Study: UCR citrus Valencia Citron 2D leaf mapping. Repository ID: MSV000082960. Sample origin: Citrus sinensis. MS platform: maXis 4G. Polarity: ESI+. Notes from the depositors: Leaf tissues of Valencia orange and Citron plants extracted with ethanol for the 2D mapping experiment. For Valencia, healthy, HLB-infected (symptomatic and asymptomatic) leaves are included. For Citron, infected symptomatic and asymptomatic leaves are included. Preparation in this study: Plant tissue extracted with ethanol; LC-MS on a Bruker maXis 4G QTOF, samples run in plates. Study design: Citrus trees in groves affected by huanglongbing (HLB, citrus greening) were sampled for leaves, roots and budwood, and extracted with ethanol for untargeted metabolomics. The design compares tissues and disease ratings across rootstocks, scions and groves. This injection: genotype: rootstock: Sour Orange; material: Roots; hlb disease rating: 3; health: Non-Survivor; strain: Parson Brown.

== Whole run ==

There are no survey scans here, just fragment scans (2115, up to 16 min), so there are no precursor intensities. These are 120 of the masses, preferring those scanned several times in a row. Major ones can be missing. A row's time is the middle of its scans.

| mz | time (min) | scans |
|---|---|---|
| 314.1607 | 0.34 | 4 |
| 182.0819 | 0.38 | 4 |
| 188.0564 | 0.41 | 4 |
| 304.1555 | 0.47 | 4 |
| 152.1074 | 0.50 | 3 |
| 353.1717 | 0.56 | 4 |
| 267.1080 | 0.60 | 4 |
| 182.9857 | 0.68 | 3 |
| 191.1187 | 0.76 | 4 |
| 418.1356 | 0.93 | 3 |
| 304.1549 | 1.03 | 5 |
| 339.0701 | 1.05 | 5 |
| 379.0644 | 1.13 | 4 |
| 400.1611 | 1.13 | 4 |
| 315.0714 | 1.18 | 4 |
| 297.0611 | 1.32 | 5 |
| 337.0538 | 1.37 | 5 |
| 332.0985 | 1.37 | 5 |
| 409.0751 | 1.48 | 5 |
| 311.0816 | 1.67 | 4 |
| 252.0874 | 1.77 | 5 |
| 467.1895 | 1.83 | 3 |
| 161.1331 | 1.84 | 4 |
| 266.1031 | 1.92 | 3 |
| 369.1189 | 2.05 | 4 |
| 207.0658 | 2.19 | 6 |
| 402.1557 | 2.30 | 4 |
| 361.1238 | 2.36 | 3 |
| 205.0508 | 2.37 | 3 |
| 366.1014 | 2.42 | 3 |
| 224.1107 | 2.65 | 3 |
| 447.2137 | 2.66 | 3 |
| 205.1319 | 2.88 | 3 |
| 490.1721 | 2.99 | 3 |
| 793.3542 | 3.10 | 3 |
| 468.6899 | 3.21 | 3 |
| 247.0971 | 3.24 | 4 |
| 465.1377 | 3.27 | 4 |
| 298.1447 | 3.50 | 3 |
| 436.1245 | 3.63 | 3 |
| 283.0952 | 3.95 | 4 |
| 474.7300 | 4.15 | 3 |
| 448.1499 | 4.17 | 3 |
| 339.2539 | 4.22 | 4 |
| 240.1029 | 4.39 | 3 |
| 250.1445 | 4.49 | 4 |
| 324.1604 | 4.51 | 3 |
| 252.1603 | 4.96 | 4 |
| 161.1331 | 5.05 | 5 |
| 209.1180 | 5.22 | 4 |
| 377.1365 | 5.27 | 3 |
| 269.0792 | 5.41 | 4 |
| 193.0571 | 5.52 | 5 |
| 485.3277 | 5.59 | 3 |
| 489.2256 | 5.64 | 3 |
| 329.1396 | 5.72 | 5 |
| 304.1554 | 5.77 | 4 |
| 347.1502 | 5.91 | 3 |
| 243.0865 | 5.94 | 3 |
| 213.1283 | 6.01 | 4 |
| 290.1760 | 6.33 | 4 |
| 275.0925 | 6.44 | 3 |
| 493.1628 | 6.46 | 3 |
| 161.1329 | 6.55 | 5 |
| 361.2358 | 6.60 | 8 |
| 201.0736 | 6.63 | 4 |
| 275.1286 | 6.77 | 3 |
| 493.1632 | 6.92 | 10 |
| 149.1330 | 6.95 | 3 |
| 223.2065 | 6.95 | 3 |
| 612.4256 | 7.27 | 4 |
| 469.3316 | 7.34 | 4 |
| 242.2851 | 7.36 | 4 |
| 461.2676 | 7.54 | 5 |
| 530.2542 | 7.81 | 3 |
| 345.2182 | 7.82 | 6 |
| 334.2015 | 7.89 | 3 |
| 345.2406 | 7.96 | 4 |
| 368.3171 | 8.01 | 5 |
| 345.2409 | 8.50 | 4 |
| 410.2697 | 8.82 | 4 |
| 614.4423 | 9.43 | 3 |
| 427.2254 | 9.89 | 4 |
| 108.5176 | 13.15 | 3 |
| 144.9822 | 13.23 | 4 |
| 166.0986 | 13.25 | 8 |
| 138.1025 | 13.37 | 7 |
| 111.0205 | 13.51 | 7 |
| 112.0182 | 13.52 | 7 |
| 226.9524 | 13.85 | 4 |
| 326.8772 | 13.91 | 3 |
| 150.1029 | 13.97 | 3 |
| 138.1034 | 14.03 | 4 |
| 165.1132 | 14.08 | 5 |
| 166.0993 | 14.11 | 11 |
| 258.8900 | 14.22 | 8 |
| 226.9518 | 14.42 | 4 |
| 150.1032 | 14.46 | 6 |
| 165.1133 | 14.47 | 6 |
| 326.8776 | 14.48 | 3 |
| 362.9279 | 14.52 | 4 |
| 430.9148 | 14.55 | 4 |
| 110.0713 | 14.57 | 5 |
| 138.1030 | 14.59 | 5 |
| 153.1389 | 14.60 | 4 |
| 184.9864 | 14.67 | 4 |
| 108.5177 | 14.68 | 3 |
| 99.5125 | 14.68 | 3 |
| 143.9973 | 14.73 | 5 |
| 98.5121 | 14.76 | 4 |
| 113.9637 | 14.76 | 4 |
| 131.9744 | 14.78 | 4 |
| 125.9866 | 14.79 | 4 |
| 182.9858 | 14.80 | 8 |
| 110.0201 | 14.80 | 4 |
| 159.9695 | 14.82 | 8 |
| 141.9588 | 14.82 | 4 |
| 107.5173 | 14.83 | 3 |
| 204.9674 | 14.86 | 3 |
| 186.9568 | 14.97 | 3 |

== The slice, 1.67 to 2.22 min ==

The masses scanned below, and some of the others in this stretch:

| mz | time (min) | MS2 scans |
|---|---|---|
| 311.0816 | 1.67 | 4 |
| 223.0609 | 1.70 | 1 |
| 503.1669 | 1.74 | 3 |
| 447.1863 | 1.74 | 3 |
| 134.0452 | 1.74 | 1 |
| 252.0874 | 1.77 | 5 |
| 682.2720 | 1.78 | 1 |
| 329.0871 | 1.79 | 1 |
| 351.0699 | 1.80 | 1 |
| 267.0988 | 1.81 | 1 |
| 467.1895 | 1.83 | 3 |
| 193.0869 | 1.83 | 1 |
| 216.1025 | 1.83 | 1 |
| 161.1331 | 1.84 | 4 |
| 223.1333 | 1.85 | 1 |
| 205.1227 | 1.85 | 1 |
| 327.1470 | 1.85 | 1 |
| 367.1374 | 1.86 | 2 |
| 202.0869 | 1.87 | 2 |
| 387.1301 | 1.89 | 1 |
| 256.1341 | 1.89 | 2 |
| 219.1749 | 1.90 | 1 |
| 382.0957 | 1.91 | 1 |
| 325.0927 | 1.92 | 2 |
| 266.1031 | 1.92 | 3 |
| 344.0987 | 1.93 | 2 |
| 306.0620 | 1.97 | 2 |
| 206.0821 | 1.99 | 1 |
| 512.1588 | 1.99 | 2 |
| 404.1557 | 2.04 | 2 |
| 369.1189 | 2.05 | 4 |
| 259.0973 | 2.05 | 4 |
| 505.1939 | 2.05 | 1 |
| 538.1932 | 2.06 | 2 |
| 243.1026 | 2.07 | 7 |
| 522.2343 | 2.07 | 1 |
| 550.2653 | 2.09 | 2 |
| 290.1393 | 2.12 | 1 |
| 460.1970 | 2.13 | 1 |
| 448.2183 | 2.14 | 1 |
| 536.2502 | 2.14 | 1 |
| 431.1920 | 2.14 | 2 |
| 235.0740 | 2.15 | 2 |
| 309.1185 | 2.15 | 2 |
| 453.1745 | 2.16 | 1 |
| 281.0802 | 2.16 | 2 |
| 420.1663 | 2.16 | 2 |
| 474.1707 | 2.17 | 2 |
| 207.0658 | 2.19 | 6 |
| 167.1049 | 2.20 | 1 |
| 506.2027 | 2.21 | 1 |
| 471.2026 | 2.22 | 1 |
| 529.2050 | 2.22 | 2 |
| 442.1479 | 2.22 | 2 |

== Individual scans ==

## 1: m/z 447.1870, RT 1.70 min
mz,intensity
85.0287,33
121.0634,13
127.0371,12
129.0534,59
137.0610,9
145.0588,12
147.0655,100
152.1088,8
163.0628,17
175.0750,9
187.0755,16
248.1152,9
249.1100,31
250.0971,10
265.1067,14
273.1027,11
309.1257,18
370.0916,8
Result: C20H31O11+; most likely C20H30O11 as [M+H]+. No structure assigned.
Peak assignments:
85.0287 C4H5O2+
121.0634 C8H9O+
129.0534 C6H9O3+
137.0610 C8H9O2+
147.0655 C6H11O4+
175.0750 C11H11O2+
187.0755 C12H11O2+
249.1100 C14H17O4+
265.1067 C14H17O5+

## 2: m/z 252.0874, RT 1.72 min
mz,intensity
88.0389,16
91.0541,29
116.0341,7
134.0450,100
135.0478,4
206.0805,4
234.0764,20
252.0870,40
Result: Level 2: Phenylacetylaspartic acid | C12H13NO5 | [M+H]+ | O=C(O)CC(NC(=O)Cc1ccccc1)C(=O)O. Compound class: Organic acids and derivatives / Carboxylic acids and derivatives.
Peak assignments:
88.0389 C3H6NO2+
91.0541 C7H7+ benzyl/tropylium
116.0341 C4H6NO3+
134.0450 C4H8NO4+
206.0805 C11H12NO3+ (CH2O2 lost)
234.0764 C12H12NO4+ (H2O lost)
252.0870 precursor

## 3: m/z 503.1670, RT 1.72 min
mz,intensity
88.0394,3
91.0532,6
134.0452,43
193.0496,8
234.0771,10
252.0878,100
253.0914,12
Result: Appears at about the same time as scan 2, and the two masses fit one molecule, C12H13NO5, as [M+H]+ there and [2M+H]+ here. So this ion is probably C24H27N2O10+.
Peak assignments:
91.0532 C7H7+
134.0452 C4H8NO4+
193.0496 C10H9O4+
234.0771 C12H12NO4+
252.0878 C12H14NO5+

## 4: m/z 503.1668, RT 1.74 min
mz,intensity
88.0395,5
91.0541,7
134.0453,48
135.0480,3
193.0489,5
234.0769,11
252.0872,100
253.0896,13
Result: Elutes with scan 2, and together they fit one molecule, C12H13NO5, as [M+H]+ there and [2M+H]+ here. That would make the ion C24H27N2O10+.
Peak assignments:
88.0395 C3H6NO2+
91.0541 C7H7+
134.0453 C4H8NO4+
193.0489 C10H9O4+
234.0769 C12H12NO4+
252.0872 C12H14NO5+

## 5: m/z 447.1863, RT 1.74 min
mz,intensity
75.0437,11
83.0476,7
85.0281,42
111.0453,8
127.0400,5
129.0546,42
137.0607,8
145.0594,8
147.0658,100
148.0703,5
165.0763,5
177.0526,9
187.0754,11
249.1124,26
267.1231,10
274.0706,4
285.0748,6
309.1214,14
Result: C20H31O11+; most likely C20H30O11 as [M+H]+. No structure assigned.
Peak assignments:
75.0437 C3H7O2+
83.0476 C5H7O+
85.0281 C4H5O2+
111.0453 C6H7O2+
127.0400 C6H7O3+
129.0546 C6H9O3+
137.0607 C8H9O2+
147.0658 C6H11O4+
165.0763 C6H13O5+
187.0754 C12H11O2+
249.1124 C14H17O4+
267.1231 C14H19O5+

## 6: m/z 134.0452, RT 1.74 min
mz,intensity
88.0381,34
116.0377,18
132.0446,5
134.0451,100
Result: C4H8NO4+; most likely C4H7NO4 as [M+H]+. No structure assigned.
Peak assignments:
88.0381 C3H6NO2+ (CH2O2 lost)
134.0451 precursor
Chance of each structure for C4H7NO4 [M+H]+:
Aspartic acid, NC(CC(=O)O)C(=O)O: 37%
3-amino-4-hydroxy-2-oxobutanoic acid, NC(CO)C(=O)C(=O)O: 5%
Iminodiacetic acid, O=C(O)CNCC(=O)O: 4%
none of these: 54%

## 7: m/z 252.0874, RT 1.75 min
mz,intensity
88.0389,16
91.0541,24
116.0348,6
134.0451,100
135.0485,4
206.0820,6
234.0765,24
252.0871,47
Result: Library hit: Phenylacetylaspartic acid; C12H13NO5; [M+H]+; C(C(=O)O)C(NC(=O)Cc1ccccc1)C(=O)O. Belongs to Organic acids and derivatives / Carboxylic acids and derivatives.
Peak assignments:
88.0389 C3H6NO2+
91.0541 C7H7+ benzyl/tropylium
116.0348 C4H6NO3+
134.0451 C4H8NO4+
206.0820 C11H12NO3+ (CH2O2 lost)
234.0765 C12H12NO4+ (H2O lost)
252.0871 precursor

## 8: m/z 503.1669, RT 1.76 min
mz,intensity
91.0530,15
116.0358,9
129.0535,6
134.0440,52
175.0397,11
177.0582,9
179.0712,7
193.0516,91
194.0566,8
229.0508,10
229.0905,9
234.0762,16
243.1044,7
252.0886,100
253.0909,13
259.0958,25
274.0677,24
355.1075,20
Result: Comes out with scan 2, and the two masses fit one molecule, C12H13NO5, as [M+H]+ there and [2M+H]+ here. So this ion is probably C24H27N2O10+.
Peak assignments:
91.0530 C7H7+
129.0535 C6H9O3+
134.0440 C4H8NO4+
175.0397 C10H7O3+
179.0712 C10H11O3+
229.0508 C13H9O4+
229.0905 C7H17O8+
234.0762 C12H12NO4+
259.0958 C15H15O4+
355.1075 C22H15N2O3+

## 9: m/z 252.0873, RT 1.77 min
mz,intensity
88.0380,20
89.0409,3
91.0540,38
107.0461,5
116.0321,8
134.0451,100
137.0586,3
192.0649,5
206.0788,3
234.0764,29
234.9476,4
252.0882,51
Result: Level 3: C12H13NO5 | [M+H]+ | Phenylacetylaspartic acid or isomer | O=C(O)CC(NC(=O)Cc1ccccc1)C(=O)O. Belongs to Organic acids and derivatives / Carboxylic acids and derivatives.
Peak assignments:
88.0380 C3H6NO2+
91.0540 C7H7+
134.0451 C4H8NO4+
234.0764 C12H12NO4+ (H2O lost)
252.0882 precursor

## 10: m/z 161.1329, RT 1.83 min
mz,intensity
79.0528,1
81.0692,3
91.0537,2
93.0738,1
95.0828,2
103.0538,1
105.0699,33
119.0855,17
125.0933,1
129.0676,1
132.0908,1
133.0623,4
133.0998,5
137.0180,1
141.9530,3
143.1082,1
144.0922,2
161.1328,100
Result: Composition C12H17+; not identified further.
Peak assignments:
81.0692 C6H9+ (C6H8 lost)
91.0537 C7H7+ (C5H10 lost)
105.0699 C8H9+ (C4H8 lost)
119.0855 C9H11+ (C3H6 lost)
133.0998 C10H13+ (C2H4 lost)
161.1328 precursor
Chance of each structure for C12H18O [M+H-H2O]+:
1-ethenyl-2-methyl-5-prop-1-en-2-ylcyclohex-2-en-1-ol, C=CC1(O)CC(C(=C)C)CC=C1C: 7%
CC1(C)C2CC=C(C3(O)CC3)C1C2: 7%
3-(6,6-dimethyl-2-bicyclo[3.1.1]hept-2-enyl)prop-2-en-1-ol, CC1(C)C2CC=C(C=CCO)C1C2: 4%
4,7-dimethyl-2,3,4,4a,5,6-hexahydronaphthalen-2-ol, CC1=CC2=CC(O)CC(C)C2CC1: 3%
none of these: 79%

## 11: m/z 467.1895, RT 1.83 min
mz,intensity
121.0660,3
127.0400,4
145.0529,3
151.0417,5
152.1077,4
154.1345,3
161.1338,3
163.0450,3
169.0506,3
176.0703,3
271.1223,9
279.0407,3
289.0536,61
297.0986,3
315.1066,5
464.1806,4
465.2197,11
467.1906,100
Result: Best ion formula, uncertain: C21H32NaO10+. Another ion of the same compound would help confirm this.
Peak assignments:
121.0660 C8H9O+
127.0400 C6H7O3+
161.1338 C12H17+
169.0506 C8H9O4+
297.0986 C14H17O7+
467.1906 precursor

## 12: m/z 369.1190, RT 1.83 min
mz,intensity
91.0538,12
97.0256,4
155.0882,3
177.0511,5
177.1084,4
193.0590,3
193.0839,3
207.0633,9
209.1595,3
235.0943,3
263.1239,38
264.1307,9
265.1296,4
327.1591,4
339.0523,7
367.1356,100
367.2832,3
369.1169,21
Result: Best ion formula, uncertain: C17H21O9+. A better scan would help confirm this. Much of the strong signal is not assigned to this ion.

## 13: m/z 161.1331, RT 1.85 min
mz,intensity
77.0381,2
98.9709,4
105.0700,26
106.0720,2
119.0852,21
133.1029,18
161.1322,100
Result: Composition C12H17+; not identified further.
Peak assignments:
77.0381 C6H5+ (C6H12 lost)
105.0700 C8H9+ (C4H8 lost)
119.0852 C9H11+ (C3H6 lost)
161.1322 precursor
Chance of each structure for C12H18O [M+H-H2O]+:
CC1(C)C2CC=C(C3(O)CC3)C1C2: 6%
2-ethenyl-6-ethylidenebicyclo[2.2.2]octan-2-ol, C=CC1(O)CC2CCC1C(=CC)C2: 6%
none of these: 88%

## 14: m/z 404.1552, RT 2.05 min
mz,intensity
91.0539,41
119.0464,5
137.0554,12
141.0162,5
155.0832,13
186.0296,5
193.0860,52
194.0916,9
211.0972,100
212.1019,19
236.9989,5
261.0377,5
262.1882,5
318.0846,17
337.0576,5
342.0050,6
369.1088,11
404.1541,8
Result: Composition C17H26NO10+; not identified further. Likely class: Organooxygen compounds.
Peak assignments:
91.0539 C7H7+
193.0860 C11H13O3+
211.0972 C11H15O4+
318.0846 C12H16NO9+ (C5H10O lost)
404.1541 precursor

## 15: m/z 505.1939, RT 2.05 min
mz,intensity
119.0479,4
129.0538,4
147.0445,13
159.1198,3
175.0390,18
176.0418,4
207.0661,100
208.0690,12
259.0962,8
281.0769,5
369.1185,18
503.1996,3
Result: C22H33O13+; most likely C22H32O13 as [M+H]+. No structure assigned. Likely class: Fatty Acyls.
Peak assignments:
129.0538 C6H9O3+
147.0445 C9H7O2+
175.0390 C10H7O3+
207.0661 C11H11O4+
259.0962 C15H15O4+
369.1185 C17H21O9+
Chance of each structure for C22H32O13 [M+H]+:
COc1cc(C=CC(=O)OCC2OC(OCC(O)C(C)(O)CO)C(O)C(O)C2O)cc(OC)c1O: 25%
COc1cc(C=CC(=O)OCC2OC(OCC(C)(O)C(O)CO)C(O)C(O)C2O)cc(OC)c1O: 10%
none of these: 65%

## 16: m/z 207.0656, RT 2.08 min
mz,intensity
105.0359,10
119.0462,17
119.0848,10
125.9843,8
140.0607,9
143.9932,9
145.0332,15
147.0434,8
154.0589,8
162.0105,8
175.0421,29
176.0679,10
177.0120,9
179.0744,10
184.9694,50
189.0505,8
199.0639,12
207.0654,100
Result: Composition C11H11O4+; not identified further. A better scan would help confirm this.

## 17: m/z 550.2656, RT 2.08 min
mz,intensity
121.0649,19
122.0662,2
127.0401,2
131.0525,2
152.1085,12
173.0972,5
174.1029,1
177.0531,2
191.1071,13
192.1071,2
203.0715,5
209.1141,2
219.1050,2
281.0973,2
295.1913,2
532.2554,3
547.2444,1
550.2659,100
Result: Best ion formula, uncertain: C28H40NO10+. Another ion of the same compound would help confirm this.
Peak assignments:
121.0649 C8H9O+
127.0401 C6H7O3+
173.0972 C12H13O+
177.0531 C10H9O3+
191.1071 C12H15O2+
203.0715 C12H11O3+
281.0973 C21H13O+
295.1913 C17H27O4+
532.2554 C28H38NO9+ (H2O lost)
550.2659 precursor

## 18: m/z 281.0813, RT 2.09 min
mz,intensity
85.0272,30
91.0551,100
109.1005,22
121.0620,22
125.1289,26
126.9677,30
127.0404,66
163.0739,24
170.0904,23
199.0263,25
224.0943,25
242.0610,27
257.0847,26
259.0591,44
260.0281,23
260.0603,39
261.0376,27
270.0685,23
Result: Low-mass fragments fit 91.0551 C7H7+. Often a marker: 91.0551 (benzyl or tropylium); isomers are possible. No formula scored well. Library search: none.

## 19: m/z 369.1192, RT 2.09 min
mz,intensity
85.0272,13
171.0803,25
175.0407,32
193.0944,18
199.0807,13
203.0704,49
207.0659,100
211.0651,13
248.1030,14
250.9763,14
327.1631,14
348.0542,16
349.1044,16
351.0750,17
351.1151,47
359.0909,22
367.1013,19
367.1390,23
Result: Best ion formula, uncertain: C17H21O9+. A better scan would help confirm this.

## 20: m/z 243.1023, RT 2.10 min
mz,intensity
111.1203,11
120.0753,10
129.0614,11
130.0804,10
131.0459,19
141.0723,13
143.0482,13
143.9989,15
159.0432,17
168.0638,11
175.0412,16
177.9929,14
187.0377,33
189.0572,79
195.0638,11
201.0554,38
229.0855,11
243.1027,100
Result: Composition C15H15O3+; not identified further.

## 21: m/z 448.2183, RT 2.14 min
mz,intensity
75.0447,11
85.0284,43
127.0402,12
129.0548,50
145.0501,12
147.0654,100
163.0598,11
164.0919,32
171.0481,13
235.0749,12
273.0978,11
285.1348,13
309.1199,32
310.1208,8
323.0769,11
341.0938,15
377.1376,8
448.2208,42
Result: Composition C20H34NO10+; not identified further. Likely class: Organooxygen compounds.
Peak assignments:
75.0447 C3H7O2+
85.0284 C4H5O2+
127.0402 C6H7O3+
129.0548 C6H9O3+
145.0501 C6H9O4+
147.0654 C6H11O4+
163.0598 C6H11O5+
164.0919 C6H14NO4+
235.0749 C16H11O2+
273.0978 C12H17O7+
285.1348 C14H21O6+
309.1199 C12H21O9+
448.2208 precursor

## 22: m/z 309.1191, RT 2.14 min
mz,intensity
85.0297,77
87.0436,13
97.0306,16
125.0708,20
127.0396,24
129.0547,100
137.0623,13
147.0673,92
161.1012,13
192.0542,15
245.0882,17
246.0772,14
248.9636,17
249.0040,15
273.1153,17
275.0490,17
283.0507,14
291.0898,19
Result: Composition C12H21O9+; not identified further. May be an in-source fragment. Much of the strong signal is not assigned to this ion.

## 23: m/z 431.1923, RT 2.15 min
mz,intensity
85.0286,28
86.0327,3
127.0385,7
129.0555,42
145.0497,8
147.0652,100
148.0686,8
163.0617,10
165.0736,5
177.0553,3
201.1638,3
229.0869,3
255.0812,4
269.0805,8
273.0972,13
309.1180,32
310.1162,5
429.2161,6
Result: Likely 2-Phenylethyl D-rutinoside, CC1OC(OCC2OC(OCCc3ccccc3)C(O)C(O)C2O)C(O)C(O)C1O or a close isomer (C20H30O10, [M+H]+). Likely class: Organooxygen compounds.
Peak assignments:
85.0286 C4H5O2+
127.0385 C6H7O3+
129.0555 C6H9O3+
145.0497 C6H9O4+
147.0652 C6H11O4+
273.0972 C12H17O7+
309.1180 C12H21O9+
Chance of each structure for C20H30O10 [M+H]+:
2-Phenylethyl D-rutinoside, CC1OC(OCC2OC(OCCc3ccccc3)C(O)C(O)C2O)C(O)C(O)C1O: 18%
none of these: 82%

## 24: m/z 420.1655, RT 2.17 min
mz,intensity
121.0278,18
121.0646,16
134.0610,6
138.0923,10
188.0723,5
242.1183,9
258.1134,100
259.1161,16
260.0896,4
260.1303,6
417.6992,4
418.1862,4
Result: C21H26NO8+; most likely C21H25NO8 as [M+H]+. No structure assigned. Likely class: Organooxygen compounds.
Peak assignments:
121.0278 C7H5O2+
121.0646 C8H9O+
134.0610 C8H8NO+
138.0923 C8H12NO+
242.1183 C15H16NO2+
258.1134 C15H16NO3+
260.0896 C14H14NO4+
260.1303 C15H18NO3+
Chance of each structure for C21H25NO8 [M+H]+:
O=C(NCCc1ccc(O)cc1)c1ccccc1OC1OC(CO)C(O)C(O)C1O (in silico): 14%
O=C(NCCc1ccc(OC2OC(CO)C(O)C(O)C2O)cc1)c1ccc(O)cc1 (in silico): 4%
O=C(NCCc1ccc(O)cc1)c1ccc(OC2OC(CO)C(O)C(O)C2O)cc1 (in silico): 3%
none of these: 79%

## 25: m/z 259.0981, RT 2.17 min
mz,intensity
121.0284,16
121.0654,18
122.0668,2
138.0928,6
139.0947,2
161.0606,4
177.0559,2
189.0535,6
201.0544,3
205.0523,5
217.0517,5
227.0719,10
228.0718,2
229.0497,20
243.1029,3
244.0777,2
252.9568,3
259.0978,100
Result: Best ion formula, uncertain: C15H15O4+. A better scan would help confirm this.
Peak assignments:
121.0284 C7H5O2+
121.0654 C8H9O+
161.0606 C10H9O2+ (C5H6O2 lost)
177.0559 C10H9O3+ (C5H6O lost)
189.0535 C11H9O3+ (C4H6O lost)
201.0544 C12H9O3+ (C3H6O lost)
227.0719 C14H11O3+ (CH4O lost)
229.0497 C13H9O4+ (C2H6 lost)
259.0978 precursor

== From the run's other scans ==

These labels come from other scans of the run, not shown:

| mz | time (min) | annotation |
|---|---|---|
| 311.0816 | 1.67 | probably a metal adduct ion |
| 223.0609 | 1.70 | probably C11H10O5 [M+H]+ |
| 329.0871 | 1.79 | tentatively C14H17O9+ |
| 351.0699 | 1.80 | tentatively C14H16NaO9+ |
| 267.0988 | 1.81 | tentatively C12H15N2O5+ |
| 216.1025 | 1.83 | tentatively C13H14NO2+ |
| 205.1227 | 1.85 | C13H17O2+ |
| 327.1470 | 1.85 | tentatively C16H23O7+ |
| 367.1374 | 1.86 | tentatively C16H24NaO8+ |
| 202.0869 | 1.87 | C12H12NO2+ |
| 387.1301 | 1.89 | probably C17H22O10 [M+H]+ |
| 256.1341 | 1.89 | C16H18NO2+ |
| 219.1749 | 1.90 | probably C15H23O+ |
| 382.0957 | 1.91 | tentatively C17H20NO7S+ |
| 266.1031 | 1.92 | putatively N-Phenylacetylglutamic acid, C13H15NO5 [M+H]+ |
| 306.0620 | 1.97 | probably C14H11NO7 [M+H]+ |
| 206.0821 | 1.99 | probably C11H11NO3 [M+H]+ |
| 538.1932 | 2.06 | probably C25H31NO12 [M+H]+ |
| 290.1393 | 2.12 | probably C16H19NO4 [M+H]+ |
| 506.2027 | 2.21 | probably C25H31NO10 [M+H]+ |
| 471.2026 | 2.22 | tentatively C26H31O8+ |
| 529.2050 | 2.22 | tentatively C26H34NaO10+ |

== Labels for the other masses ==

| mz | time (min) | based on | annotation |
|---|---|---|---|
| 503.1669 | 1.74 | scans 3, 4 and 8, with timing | probably [2M+H]+ of the molecule that gives 252.0874 (putatively Phenylacetylaspartic acid) |
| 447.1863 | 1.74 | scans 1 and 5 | probably C20H30O11 [M+H]+ |
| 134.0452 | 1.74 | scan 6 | probably C4H7NO4 [M+H]+ |
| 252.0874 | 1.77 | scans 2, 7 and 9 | putatively Phenylacetylaspartic acid, C12H13NO5 [M+H]+ |
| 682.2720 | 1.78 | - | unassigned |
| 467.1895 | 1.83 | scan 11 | tentatively C21H32NaO10+ |
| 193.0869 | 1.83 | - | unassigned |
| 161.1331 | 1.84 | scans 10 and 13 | C12H17+ |
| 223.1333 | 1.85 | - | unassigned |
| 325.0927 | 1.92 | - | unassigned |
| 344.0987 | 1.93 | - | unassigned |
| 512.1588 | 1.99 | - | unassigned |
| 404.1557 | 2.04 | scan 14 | C17H26NO10+ |
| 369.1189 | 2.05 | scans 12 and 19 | tentatively C17H21O9+ (the spectrum may be mixed) |
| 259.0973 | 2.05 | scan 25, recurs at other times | tentatively C15H15O4+ (perhaps background, or a peak's tail) |
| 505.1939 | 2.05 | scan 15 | probably C22H32O13 [M+H]+ |
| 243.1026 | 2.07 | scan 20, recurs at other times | probably C15H15O3+ (perhaps background, or a peak's tail) |
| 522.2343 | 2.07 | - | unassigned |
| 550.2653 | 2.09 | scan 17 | tentatively C28H40NO10+ |
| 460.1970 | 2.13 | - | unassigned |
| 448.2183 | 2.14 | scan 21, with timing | probably [M+NH4]+ of the molecule that gives 431.1920 (likely 2-Phenylethyl D-rutinoside or an isomer) |
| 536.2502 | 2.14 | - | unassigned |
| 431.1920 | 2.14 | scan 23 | likely 2-Phenylethyl D-rutinoside or an isomer, C20H30O10 [M+H]+ |
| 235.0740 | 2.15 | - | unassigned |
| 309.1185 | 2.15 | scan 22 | probably C12H21O9+ (the spectrum may be mixed) |
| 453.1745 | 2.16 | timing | probably [M+Na]+ of the molecule that gives 431.1920 (likely 2-Phenylethyl D-rutinoside or an isomer) |
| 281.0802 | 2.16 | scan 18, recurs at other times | unassigned (perhaps background, or a peak's tail) |
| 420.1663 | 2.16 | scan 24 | probably C21H25NO8 [M+H]+ |
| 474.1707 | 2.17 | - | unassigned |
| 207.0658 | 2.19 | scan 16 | probably C11H11O4+ |
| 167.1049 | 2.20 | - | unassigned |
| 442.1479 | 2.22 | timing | probably [M+Na]+ of the molecule that gives 420.1663 (C21H25NO8) |

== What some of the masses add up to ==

- At 1.77 min, 2 masses probably come from one molecule, putatively Phenylacetylaspartic acid (C12H13NO5): 252.0874 [M+H]+ and 503.1669 [2M+H]+.
- At 2.14 min, 3 masses probably come from one molecule, likely 2-Phenylethyl D-rutinoside or an isomer (C20H30O10): 431.1920 [M+H]+, 453.1745 [M+Na]+ and 448.2183 [M+NH4]+.
- At 2.16 min, 2 masses probably come from one molecule, C21H25NO8: 420.1663 [M+H]+ and 442.1479 [M+Na]+.